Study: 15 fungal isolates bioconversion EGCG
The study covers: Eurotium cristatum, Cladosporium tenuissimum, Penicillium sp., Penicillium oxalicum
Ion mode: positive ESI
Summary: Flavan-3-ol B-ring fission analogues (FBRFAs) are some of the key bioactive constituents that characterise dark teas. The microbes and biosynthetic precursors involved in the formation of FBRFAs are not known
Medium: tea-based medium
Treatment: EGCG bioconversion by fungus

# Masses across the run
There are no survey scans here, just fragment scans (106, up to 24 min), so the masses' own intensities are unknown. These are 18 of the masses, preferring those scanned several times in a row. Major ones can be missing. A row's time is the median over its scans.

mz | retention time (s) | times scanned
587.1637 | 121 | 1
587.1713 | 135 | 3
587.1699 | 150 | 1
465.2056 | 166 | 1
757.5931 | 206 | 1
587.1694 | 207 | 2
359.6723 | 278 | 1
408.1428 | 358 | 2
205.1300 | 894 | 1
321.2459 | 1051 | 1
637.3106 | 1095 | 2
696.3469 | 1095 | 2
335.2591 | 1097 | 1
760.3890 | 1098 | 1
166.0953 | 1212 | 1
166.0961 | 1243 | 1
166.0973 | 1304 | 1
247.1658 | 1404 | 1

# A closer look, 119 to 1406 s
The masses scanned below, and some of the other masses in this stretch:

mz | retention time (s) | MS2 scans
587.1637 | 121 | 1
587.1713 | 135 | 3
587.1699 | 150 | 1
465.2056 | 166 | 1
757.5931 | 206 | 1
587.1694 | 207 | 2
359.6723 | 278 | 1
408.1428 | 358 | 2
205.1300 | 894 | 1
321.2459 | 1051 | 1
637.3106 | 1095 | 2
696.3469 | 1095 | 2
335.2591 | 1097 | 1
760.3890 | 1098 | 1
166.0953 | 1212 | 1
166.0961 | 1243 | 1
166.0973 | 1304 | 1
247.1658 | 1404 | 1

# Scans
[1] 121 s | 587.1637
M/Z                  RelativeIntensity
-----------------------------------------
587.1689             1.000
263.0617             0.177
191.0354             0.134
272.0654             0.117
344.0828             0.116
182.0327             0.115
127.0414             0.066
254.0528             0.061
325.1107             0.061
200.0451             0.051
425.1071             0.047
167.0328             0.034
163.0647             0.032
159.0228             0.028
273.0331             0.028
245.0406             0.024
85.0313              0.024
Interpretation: Mass differences fit C6H10O5 to 425.1071, C12H20O10 to 263.0617.

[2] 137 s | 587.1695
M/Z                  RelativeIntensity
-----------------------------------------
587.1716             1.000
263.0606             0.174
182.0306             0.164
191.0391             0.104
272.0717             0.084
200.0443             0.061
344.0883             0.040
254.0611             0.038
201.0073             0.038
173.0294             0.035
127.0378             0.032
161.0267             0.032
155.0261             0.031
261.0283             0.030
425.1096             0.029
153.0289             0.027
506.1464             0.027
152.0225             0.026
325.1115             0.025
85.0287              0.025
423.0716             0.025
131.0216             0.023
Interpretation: Mass differences fit C12H20O10 to 263.0606. Small ions: 85.0287 C4H5O2+.

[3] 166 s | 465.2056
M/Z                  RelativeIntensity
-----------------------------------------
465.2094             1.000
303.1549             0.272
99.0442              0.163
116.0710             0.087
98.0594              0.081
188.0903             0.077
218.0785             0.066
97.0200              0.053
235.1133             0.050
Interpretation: [M+H]+ of C19H32N2O11; a weak lead is COC1=C(NC(CCC(N)=O)COC2OC(CO)C(O)C(O)C2O)CC(O)(CO)CC1=O or something close to it.
Assigned peaks:
- m/z 465.2094 precursor
- m/z 303.1549 C13H23N2O6+
- m/z 235.1133 C17H15O+
- m/z 188.0903 C8H14NO4+
- m/z 116.0710 C5H10NO2+
- m/z 99.0442 C5H7O2+
- m/z 98.0594 C5H8NO+
Structure candidates for C19H32N2O11 [M+H]+, most likely first:
- COC1=C(NC(CCC(N)=O)COC2OC(CO)C(O)C(O)C2O)CC(O)(CO)CC1=O, p=0.38
- COC1=C(NC(CCC(N)=O)COC2C(CO)OC(O)C(O)C2O)CC(O)(CO)CC1=O, p=0.18
- COC1=C(NC(CO)CCC(N)=O)CC(CO)(OC2C(CO)OC(O)C(O)C2O)CC1=O, p=0.03
- other, p=0.41

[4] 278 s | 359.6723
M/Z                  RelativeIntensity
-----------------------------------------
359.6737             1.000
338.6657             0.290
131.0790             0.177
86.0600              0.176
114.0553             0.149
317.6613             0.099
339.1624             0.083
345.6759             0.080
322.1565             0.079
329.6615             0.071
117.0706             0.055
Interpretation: Mass differences fit CH2O to 329.6615, C2H2O to 317.6613. Small ions: 117.0706 C9H9+, 86.0600 C4H8NO+.

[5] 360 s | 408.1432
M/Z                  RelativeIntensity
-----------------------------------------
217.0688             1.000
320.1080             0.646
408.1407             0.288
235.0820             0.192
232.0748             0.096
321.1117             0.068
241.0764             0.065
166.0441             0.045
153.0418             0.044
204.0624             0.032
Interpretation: Candidate ion formulas, none certain: C15H26N3O8S+ 0.10.

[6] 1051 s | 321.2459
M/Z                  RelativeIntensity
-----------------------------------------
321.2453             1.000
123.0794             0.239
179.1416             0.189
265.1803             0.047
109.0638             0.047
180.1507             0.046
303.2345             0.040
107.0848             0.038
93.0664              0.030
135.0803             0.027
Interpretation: Likely formula C20H32O3 ([M+H]+, ion C20H33O3+).
Assigned peaks:
- m/z 321.2453 precursor
- m/z 303.2345 C20H31O2+
- m/z 265.1803 C16H25O3+
- m/z 179.1416 C12H19O+
- m/z 135.0803 C9H11O+
- m/z 123.0794 C8H11O+
- m/z 109.0638 C7H9O+
- m/z 107.0848 C8H11+
Structure candidates for C20H32O3 [M+H]+, most likely first:
- 12,15-Epoxy-13,14-dimethyloctadeca-12,14,16-trienoic acid, CC=Cc1oc(CCCCCCCCCCC(=O)O)c(C)c1C, p=0.06
- CCCCCc1oc(C=CCCCCCCC(=O)O)c(C)c1C (in silico), p=0.04
- CCCCCCCC=C1C(=O)C=CC1CCCCCCC(=O)O, p=0.04
- other, p=0.86

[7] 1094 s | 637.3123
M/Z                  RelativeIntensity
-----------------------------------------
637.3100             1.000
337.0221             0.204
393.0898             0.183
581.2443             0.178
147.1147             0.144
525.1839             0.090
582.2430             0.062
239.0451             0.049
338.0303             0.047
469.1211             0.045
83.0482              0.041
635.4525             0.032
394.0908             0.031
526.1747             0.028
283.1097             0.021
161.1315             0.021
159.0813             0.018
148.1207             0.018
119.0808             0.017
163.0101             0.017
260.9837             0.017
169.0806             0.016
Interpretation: Likely formula C33H50O8P2 ([M+H]+, ion C33H51O8P2+). A better scan would help confirm this.
Assigned peaks:
- m/z 637.3100 precursor
- m/z 581.2443 C29H43O8P2+
- m/z 525.1839 C25H35O8P2+
- m/z 469.1211 C21H27O8P2+
- m/z 393.0898 C15H23O8P2+
- m/z 161.1315 C12H17+
- m/z 159.0813 C11H11O+
- m/z 83.0482 C5H7O+
Structure candidates for C33H50O8P2 [M+H]+, most likely first:
- CC(C)(C)c1ccc(OP2(=O)OCC3(CO2)COP(=O)(Oc2ccc(C(C)(C)C)cc2C(C)(C)C)OC3)c(C(C)(C)C)c1, p=0.35
- other, p=0.65

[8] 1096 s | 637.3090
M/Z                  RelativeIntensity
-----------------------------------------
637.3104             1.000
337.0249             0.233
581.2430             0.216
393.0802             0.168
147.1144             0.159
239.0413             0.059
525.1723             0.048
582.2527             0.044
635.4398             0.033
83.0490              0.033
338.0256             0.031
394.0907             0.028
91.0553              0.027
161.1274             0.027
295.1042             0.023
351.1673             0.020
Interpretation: Likely formula C33H50O8P2 ([M+H]+, ion C33H51O8P2+).
Assigned peaks:
- m/z 637.3104 precursor
- m/z 581.2430 C29H43O8P2+
- m/z 91.0553 C7H7+
- m/z 83.0490 C5H7O+
Structure candidates for C33H50O8P2 [M+H]+, most likely first:
- CC(C)(C)c1ccc(OP2(=O)OCC3(CO2)COP(=O)(Oc2ccc(C(C)(C)C)cc2C(C)(C)C)OC3)c(C(C)(C)C)c1, p=0.48
- other, p=0.52

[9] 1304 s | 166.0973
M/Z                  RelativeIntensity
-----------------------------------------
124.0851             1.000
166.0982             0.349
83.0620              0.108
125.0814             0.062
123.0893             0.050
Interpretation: Best ion formula, uncertain: C8H12N3O+. A better scan would help confirm this. Some main peaks are unassigned, so the spectrum may be mixed.

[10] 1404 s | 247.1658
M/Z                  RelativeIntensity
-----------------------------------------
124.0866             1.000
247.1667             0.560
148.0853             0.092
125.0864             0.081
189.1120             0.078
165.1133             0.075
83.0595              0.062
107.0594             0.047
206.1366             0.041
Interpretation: Best ion formula, uncertain: C12H19N6+.
Assigned peaks:
- m/z 247.1667 precursor
- m/z 189.1120 C10H13N4+
- m/z 165.1133 C8H13N4+
- m/z 124.0866 C6H10N3+
- m/z 107.0594 C6H7N2+
- m/z 83.0595 C4H7N2+

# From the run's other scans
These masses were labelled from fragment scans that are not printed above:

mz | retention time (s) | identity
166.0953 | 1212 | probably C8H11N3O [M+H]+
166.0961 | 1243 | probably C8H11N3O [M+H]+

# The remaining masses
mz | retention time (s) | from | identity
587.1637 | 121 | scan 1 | no label
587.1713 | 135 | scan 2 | no label
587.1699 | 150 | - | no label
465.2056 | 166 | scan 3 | tentatively COC1=C(NC(CCC(N)=O)COC2OC(CO)C(O)C(O)C2O)CC(O)(CO)CC1=O or an isomer, C19H32N2O11 [M+H]+
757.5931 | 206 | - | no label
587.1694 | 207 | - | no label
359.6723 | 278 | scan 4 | no label
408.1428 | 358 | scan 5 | no label
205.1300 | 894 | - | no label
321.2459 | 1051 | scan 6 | probably C20H32O3 [M+H]+
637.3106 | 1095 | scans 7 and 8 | probably C33H50O8P2 [M+H]+
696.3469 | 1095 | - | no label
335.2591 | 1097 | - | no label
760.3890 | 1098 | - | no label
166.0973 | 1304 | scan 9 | tentatively C8H12N3O+ (the spectrum may be mixed)
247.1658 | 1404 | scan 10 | tentatively C12H19N6+